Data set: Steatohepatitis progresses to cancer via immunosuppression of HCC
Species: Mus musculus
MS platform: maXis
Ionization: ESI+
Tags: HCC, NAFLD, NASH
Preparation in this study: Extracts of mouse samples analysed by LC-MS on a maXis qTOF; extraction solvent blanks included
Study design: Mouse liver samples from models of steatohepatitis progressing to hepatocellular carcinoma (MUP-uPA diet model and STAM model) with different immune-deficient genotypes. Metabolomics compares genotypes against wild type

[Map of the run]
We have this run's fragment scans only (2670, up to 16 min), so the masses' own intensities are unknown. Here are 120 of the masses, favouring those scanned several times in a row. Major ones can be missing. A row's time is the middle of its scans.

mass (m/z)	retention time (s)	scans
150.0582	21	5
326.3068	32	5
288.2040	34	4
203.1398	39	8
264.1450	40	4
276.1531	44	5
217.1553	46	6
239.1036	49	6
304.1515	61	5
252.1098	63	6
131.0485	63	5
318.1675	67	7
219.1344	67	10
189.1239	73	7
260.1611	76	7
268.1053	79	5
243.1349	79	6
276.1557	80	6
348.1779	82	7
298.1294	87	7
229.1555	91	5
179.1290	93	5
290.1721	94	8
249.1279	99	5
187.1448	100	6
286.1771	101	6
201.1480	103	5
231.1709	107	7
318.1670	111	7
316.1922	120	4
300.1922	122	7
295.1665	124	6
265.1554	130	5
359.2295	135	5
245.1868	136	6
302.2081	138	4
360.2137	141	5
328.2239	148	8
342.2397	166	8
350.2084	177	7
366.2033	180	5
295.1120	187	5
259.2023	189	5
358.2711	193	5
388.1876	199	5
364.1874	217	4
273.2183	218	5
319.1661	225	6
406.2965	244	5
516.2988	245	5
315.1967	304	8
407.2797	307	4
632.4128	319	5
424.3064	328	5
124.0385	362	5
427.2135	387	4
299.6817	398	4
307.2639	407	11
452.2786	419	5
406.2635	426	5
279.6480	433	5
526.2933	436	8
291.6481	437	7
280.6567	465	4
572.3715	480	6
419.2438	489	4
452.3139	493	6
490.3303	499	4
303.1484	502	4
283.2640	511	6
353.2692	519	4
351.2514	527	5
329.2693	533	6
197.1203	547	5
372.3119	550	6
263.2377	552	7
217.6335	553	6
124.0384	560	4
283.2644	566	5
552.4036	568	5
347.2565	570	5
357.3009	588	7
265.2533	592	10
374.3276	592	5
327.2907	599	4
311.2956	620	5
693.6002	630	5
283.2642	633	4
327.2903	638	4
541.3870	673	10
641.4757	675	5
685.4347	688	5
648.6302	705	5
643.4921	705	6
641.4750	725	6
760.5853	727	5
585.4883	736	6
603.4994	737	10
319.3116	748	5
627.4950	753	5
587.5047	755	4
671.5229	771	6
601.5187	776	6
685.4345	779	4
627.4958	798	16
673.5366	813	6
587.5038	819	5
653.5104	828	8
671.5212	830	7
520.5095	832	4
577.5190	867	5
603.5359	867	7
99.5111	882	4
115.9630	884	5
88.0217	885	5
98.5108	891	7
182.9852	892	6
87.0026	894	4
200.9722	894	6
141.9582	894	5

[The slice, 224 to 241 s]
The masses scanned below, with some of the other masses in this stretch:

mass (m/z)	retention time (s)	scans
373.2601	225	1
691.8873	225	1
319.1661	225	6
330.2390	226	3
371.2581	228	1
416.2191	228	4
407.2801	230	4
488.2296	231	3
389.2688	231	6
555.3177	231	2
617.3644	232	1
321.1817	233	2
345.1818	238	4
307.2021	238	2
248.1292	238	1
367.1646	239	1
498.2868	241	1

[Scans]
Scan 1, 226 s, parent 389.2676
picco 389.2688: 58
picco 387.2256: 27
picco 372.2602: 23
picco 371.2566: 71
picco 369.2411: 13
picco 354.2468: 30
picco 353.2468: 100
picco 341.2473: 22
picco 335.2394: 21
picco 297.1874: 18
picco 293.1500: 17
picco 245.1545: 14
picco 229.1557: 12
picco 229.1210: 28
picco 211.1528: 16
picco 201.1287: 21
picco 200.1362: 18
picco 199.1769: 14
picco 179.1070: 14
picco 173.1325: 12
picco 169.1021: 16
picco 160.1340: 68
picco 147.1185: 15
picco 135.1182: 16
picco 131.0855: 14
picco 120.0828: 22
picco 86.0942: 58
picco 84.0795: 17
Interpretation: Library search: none. No confident formula. By mass alone: 173.1325 C13H17+, 131.0855 C10H11+.

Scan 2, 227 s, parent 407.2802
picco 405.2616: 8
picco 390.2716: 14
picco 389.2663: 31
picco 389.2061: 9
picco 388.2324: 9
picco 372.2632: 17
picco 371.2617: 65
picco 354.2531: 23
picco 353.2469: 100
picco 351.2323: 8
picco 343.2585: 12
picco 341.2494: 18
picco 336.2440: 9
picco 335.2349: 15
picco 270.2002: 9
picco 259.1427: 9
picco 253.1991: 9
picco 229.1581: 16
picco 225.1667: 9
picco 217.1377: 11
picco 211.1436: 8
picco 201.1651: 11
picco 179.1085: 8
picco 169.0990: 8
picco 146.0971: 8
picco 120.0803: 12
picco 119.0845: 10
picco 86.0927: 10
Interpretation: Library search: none. No confident formula. Mass differences fit H2O to 389.2663, 3 H2O to 353.2469. By mass alone: 120.0803 C8H10N+, 119.0845 C9H11+.

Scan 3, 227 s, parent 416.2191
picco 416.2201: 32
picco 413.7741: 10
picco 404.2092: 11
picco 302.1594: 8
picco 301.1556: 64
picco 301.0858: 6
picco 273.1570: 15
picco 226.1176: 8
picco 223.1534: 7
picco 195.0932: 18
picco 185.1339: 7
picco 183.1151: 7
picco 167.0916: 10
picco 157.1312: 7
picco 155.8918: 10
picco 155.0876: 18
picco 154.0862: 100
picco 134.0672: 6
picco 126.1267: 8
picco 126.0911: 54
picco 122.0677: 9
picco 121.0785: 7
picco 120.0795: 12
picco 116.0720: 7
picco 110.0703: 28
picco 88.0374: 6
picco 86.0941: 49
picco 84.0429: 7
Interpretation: Likely formula C22H29N3O5 ([M+H]+, ion C22H30N3O5+). This scan alone may not settle the call.
Assigned peaks: m/z 110.0703 C5H8N3+ | m/z 120.0795 C8H10N+ | m/z 126.0911 C7H12NO+ | m/z 126.1267 C8H16N+ | m/z 154.0862 C8H12NO2+ | m/z 167.0916 C6H15O5+ | m/z 223.1534 C10H23O5+ | m/z 226.1176 C10H16N3O3+ | m/z 301.1556 C20H19N3+• | m/z 416.2201 C22H30N3O5+ (precursor)

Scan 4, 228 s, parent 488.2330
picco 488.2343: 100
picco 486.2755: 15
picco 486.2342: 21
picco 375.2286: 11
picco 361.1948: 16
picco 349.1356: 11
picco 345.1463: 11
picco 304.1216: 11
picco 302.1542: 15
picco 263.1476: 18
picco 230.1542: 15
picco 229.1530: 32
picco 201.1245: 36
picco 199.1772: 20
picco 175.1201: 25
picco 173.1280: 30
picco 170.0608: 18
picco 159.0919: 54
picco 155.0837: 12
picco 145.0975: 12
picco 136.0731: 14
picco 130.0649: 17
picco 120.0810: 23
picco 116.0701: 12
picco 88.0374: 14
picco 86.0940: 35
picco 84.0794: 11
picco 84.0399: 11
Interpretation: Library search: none. No confident formula. By mass alone: 173.1280 C8H17N2O2+, 130.0649 C9H8N+, 120.0810 C8H10N+, 116.0701 C5H10NO2+.

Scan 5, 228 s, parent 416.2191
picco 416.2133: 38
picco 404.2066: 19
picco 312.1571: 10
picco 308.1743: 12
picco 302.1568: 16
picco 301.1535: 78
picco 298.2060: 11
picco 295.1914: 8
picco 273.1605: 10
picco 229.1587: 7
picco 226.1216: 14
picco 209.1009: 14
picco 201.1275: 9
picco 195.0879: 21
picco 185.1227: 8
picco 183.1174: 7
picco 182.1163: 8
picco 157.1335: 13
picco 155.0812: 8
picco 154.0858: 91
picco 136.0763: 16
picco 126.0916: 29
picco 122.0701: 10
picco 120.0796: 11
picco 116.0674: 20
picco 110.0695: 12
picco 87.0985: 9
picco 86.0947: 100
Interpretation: Likely formula C22H29N3O5 ([M+H]+, ion C22H30N3O5+). This scan alone may not settle the call.
Assigned peaks: m/z 120.0796 C8H10N+ | m/z 122.0701 C6H8N3+ | m/z 126.0916 C7H12NO+ | m/z 154.0858 C8H12NO2+ | m/z 155.0812 C7H11N2O2+ | m/z 157.1335 C8H17N2O+ | m/z 182.1163 C10H16NO2+ | m/z 195.0879 C10H13NO3+• | m/z 201.1275 C14H17O+ | m/z 226.1216 C15H16NO+ | m/z 229.1587 C16H21O+ | m/z 301.1535 C17H21N2O3+ | m/z 308.1743 C19H22N3O+ | m/z 312.1571 C19H22NO3+ | m/z 416.2133 C22H30N3O5+ (precursor)

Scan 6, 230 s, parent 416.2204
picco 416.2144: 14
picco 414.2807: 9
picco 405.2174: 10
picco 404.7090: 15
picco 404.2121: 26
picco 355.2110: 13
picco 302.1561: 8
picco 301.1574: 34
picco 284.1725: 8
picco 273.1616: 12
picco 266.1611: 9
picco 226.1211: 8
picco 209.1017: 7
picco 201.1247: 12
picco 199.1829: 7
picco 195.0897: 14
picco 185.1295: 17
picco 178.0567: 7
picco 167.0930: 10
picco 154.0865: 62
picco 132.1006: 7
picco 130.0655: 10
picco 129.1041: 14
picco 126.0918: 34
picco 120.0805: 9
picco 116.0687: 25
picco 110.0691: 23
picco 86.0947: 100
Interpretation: Tentative composition C22H30N3O5+. This scan alone may not settle the call.

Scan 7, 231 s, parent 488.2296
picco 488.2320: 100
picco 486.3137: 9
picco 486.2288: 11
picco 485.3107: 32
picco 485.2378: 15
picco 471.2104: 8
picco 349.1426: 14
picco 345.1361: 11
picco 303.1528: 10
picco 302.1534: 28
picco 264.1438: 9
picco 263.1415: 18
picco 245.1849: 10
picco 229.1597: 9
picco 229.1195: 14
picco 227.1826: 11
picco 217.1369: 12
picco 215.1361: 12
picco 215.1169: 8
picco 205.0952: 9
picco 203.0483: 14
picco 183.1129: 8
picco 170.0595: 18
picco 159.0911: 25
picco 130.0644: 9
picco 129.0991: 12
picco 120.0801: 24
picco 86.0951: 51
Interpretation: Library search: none. No confident formula. By mass alone: 159.0911 C10H11N2+, 130.0644 C9H8N+, 120.0801 C8H10N+.

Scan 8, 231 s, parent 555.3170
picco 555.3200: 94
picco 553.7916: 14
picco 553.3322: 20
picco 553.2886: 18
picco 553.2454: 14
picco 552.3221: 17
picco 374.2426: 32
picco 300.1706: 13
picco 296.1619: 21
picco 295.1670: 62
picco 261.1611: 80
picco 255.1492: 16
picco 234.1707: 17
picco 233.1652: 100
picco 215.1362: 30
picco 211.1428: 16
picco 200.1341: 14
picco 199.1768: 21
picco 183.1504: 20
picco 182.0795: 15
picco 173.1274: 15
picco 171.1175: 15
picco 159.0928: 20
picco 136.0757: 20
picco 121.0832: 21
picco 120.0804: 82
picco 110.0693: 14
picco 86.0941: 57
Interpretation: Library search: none. No confident formula. By mass alone: 136.0757 C8H10NO+, 120.0804 C8H10N+.

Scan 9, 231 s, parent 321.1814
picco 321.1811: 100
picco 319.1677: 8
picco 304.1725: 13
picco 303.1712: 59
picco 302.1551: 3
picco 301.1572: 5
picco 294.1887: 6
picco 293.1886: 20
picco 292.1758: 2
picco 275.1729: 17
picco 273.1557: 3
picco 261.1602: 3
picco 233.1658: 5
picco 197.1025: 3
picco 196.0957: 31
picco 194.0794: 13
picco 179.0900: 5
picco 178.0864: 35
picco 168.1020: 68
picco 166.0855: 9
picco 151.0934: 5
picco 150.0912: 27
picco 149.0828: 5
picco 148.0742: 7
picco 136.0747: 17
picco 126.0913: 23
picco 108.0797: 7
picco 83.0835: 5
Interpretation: Likely formula C17H24N2O4 ([M+H]+, ion C17H25N2O4+).
Assigned peaks: m/z 108.0797 C7H10N+ | m/z 126.0913 C7H12NO+ | m/z 136.0747 C8H10NO+ | m/z 150.0912 C9H12NO+ | m/z 166.0855 C9H12NO2+ | m/z 168.1020 C9H14NO2+ | m/z 178.0864 C10H12NO2+ | m/z 196.0957 C10H14NO3+ | m/z 321.1811 C17H25N2O4+ (precursor)

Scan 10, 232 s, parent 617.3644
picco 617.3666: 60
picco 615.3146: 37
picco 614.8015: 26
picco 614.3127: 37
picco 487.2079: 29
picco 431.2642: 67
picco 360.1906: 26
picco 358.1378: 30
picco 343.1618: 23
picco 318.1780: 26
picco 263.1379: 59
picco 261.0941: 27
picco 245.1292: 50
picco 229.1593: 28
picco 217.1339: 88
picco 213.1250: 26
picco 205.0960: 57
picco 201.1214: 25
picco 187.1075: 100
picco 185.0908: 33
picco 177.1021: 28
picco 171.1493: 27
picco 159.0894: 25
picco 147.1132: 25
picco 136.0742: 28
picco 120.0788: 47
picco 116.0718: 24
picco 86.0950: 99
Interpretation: Likely formula C31H48N6O7 ([M+H]+, ion C31H49N6O7+). Class: Polypeptides. This scan alone may not settle the call.
Assigned peaks: m/z 136.0742 C6H8N4+• | m/z 147.1132 C6H15N2O2+ | m/z 171.1493 C9H19N2O+ | m/z 177.1021 C10H13N2O+ | m/z 185.0908 C8H13N2O3+ | m/z 187.1075 C8H15N2O3+ | m/z 205.0960 C11H13N2O2+ | m/z 213.1250 C13H15N3+• | m/z 217.1339 C13H17N2O+ | m/z 261.0941 C7H13N6O5+ | m/z 263.1379 C14H19N2O3+ | m/z 358.1378 C18H20N3O5+ | m/z 360.1906 C19H26N3O4+ | m/z 431.2642 C23H35N4O4+ | m/z 617.3666 C31H49N6O7+ (precursor)

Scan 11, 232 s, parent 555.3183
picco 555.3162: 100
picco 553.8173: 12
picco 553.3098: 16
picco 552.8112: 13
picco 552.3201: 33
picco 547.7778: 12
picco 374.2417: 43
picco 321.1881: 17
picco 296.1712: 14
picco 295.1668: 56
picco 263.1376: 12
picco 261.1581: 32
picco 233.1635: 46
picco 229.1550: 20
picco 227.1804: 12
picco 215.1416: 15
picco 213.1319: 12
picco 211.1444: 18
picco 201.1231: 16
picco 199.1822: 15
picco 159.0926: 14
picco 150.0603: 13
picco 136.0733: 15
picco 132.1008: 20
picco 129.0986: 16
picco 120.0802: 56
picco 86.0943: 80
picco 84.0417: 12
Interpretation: Tentative composition C30H43N4O6+.
Assigned peaks: m/z 120.0802 C8H10N+ | m/z 132.1008 C6H14NO2+ | m/z 201.1231 C9H17N2O3+ | m/z 211.1444 C11H19N2O2+ | m/z 215.1416 C15H19O+ | m/z 229.1550 C11H21N2O3+ | m/z 233.1635 C14H21N2O+ | m/z 261.1581 C15H21N2O2+ | m/z 263.1376 C14H19N2O3+ | m/z 295.1668 C18H21N3O+• | m/z 374.2417 C21H32N3O3+ | m/z 555.3162 C30H43N4O6+ (precursor)

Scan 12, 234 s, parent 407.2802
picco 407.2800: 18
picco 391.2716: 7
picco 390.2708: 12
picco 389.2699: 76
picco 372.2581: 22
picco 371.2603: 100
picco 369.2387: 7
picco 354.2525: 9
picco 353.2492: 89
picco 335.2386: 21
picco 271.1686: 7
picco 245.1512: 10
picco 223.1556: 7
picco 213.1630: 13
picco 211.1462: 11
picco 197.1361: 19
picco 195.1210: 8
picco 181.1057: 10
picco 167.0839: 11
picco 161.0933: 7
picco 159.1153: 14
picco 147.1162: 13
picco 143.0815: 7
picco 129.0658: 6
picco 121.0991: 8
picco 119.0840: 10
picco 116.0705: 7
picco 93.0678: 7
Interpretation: Ion formula C24H39O5+; adduct and structure open. This scan alone may not settle the call.

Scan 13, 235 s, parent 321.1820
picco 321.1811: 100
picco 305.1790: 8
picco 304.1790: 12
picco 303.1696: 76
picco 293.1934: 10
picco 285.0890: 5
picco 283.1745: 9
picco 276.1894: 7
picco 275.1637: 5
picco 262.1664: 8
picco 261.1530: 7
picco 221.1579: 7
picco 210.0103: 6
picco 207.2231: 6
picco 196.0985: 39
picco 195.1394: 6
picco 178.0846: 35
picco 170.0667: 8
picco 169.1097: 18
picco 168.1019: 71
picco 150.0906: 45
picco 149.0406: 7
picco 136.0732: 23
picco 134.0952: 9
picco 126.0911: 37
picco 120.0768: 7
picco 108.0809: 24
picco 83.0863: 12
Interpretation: Tentative composition C17H25N2O4+.
Assigned peaks: m/z 108.0809 C7H10N+ | m/z 126.0911 C7H12NO+ | m/z 134.0952 C9H12N+ | m/z 150.0906 C9H12NO+ | m/z 168.1019 C9H14NO2+ | m/z 262.1664 C15H22N2O2+• | m/z 303.1696 C17H23N2O3+ (loss of H2O) | m/z 321.1811 C17H25N2O4+ (precursor)

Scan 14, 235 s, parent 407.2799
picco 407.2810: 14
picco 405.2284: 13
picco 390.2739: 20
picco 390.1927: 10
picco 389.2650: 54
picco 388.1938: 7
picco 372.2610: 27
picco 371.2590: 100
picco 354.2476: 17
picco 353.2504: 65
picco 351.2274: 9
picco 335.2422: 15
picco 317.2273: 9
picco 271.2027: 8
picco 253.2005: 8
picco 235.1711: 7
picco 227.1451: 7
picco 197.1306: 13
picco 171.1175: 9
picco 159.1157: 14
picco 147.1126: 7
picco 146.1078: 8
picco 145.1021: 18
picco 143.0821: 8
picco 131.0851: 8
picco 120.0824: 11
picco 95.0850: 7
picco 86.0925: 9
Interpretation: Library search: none. No confident formula. By mass alone: 159.1157 C12H15+, 147.1126 C6H15N2O2+, 131.0851 C10H11+, 95.0850 C7H11+.

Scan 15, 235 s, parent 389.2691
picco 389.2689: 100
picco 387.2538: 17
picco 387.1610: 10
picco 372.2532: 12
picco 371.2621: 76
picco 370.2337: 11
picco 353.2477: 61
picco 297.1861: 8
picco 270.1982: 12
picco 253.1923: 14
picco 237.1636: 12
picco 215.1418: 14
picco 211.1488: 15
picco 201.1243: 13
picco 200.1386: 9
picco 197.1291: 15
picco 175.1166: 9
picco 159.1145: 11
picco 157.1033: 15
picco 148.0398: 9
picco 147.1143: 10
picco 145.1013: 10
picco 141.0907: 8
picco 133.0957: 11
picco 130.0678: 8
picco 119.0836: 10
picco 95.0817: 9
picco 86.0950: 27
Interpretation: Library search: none. No confident formula. By mass alone: 145.1013 C11H13+, 141.0907 C8H13O2+.

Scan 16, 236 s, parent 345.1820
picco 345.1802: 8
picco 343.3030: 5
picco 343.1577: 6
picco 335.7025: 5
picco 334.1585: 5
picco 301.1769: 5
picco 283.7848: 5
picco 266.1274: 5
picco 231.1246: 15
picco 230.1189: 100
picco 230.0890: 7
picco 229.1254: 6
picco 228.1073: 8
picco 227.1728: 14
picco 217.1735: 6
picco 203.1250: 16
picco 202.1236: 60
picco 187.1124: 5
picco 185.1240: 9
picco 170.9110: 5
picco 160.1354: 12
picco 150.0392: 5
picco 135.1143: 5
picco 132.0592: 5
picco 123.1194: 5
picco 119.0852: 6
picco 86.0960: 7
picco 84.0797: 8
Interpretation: Tentative composition C19H25N2O4+.

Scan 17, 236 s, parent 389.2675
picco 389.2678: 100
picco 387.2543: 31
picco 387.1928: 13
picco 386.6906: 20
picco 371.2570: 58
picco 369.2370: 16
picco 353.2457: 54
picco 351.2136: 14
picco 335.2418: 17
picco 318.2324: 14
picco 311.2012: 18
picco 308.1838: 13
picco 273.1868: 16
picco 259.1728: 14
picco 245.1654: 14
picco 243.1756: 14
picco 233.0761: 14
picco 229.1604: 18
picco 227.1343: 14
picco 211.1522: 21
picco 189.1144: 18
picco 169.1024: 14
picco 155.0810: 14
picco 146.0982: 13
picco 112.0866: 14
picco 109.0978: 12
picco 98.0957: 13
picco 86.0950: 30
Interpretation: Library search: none. No confident formula. Mass differences fit 2 H2O to 353.2457. By mass alone: 155.0810 C7H11N2O2+, 112.0866 C5H10N3+, 98.0957 C6H12N+.

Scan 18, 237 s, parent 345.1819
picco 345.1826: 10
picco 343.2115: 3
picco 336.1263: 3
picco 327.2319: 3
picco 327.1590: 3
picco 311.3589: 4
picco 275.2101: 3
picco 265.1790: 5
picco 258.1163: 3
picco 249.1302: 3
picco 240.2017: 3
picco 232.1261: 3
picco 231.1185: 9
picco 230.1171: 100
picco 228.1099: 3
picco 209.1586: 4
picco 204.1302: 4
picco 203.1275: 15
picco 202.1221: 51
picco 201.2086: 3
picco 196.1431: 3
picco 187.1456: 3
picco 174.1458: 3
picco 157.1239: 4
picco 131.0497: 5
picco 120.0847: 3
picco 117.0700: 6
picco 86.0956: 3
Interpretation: Likely formula C19H24N2O4 ([M+H]+, ion C19H25N2O4+). This scan alone may not settle the call.
Assigned peaks: m/z 117.0700 C9H9+ | m/z 131.0497 C9H7O+ | m/z 202.1221 C13H16NO+ | m/z 230.1171 C14H16NO2+ | m/z 345.1826 C19H25N2O4+ (precursor)

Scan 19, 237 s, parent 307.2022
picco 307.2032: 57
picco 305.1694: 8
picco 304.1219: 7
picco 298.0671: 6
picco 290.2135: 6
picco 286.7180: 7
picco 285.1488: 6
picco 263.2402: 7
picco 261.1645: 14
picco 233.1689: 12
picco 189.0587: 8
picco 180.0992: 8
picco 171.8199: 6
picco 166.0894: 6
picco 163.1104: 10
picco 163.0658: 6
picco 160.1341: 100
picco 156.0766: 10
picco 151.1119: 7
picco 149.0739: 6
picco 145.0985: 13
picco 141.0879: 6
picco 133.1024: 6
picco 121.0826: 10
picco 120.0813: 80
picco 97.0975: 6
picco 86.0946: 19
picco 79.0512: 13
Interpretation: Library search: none. No confident formula. By mass alone: 151.1119 C10H15O+.

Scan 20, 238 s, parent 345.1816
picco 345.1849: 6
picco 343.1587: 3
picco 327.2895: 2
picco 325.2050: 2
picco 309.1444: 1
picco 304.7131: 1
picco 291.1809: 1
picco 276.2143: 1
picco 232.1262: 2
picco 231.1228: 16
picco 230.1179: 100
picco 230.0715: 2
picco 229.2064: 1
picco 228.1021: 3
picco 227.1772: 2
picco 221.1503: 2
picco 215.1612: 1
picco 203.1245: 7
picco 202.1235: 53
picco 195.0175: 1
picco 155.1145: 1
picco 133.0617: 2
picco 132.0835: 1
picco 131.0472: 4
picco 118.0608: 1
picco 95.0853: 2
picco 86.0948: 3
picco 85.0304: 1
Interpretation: Likely formula C19H24N2O4 ([M+H]+, ion C19H25N2O4+). This scan alone may not settle the call.
Assigned peaks: m/z 230.1179 C14H16NO2+

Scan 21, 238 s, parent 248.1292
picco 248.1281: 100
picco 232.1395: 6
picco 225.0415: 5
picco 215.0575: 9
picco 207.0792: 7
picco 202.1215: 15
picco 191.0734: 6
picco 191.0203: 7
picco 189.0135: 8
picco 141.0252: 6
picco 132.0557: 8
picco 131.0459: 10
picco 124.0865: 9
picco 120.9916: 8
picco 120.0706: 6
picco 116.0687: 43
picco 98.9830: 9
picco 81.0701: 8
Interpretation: Ion formula C14H18NO3+; adduct and structure open. This scan alone may not settle the call.

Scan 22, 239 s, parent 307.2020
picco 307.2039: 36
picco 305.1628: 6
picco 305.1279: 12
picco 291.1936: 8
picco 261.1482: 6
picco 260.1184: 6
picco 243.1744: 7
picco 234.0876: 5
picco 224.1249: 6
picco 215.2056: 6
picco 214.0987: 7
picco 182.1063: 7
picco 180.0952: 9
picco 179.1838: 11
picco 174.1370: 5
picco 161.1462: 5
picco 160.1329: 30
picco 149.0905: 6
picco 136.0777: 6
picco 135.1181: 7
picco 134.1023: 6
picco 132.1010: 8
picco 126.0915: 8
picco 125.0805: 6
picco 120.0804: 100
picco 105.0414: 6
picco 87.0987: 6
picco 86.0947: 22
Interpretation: Likely formula C17H26N2O3 ([M+H]+, ion C17H27N2O3+). Class: Carboxylic acids and derivatives.
Assigned peaks: m/z 120.0804 C8H10N+ | m/z 126.0915 C7H12NO+ | m/z 132.1010 C6H14NO2+ | m/z 160.1329 C8H18NO2+ | m/z 261.1482 C16H21O3+ (loss of CH6N2) | m/z 307.2039 C17H27N2O3+ (precursor)
Candidates for C17H26N2O3 [M+H]+, with the chance of each: CCOC(=O)C(NC(=O)C(N)Cc1ccccc1)C(C)CC (in silico) 0.11 | CC(=O)C(CC(C)C)NC(=O)C(O)C(N)Cc1ccccc1 0.03 | something else 0.86

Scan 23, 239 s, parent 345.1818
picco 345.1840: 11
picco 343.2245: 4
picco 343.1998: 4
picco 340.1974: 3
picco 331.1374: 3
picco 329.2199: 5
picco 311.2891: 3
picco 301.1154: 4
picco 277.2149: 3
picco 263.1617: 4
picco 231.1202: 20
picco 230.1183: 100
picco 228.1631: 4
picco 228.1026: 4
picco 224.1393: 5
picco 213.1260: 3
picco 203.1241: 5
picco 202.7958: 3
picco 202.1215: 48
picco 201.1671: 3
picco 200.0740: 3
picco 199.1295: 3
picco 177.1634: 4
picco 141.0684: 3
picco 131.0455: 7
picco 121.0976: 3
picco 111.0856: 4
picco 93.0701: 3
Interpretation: Ion formula C19H25N2O4+; adduct and structure open. This scan alone may not settle the call.

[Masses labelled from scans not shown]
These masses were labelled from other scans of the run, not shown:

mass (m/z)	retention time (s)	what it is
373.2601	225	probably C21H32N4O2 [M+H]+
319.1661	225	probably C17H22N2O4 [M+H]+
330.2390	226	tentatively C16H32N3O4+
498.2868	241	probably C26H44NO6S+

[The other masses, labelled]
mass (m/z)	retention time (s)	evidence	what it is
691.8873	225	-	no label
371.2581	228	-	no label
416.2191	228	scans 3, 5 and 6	probably C22H29N3O5 [M+H]+
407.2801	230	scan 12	probably C24H39O5+
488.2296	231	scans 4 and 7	no label
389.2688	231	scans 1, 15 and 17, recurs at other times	no label (perhaps background, or a peak's tail)
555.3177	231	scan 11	tentatively C30H43N4O6+
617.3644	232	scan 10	probably C31H48N6O7 [M+H]+
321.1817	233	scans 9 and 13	probably C17H24N2O4 [M+H]+
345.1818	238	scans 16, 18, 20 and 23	probably C19H24N2O4 [M+H]+
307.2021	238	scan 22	probably C17H26N2O3 [M+H]+
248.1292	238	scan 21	probably C14H18NO3+
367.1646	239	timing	probably [M+Na]+ of the molecule that gives 345.1818 (C19H24N2O4)

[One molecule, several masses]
- At 238 s, 2 masses probably come from one molecule, C19H24N2O4: 345.1818 [M+H]+ and 367.1646 [M+Na]+.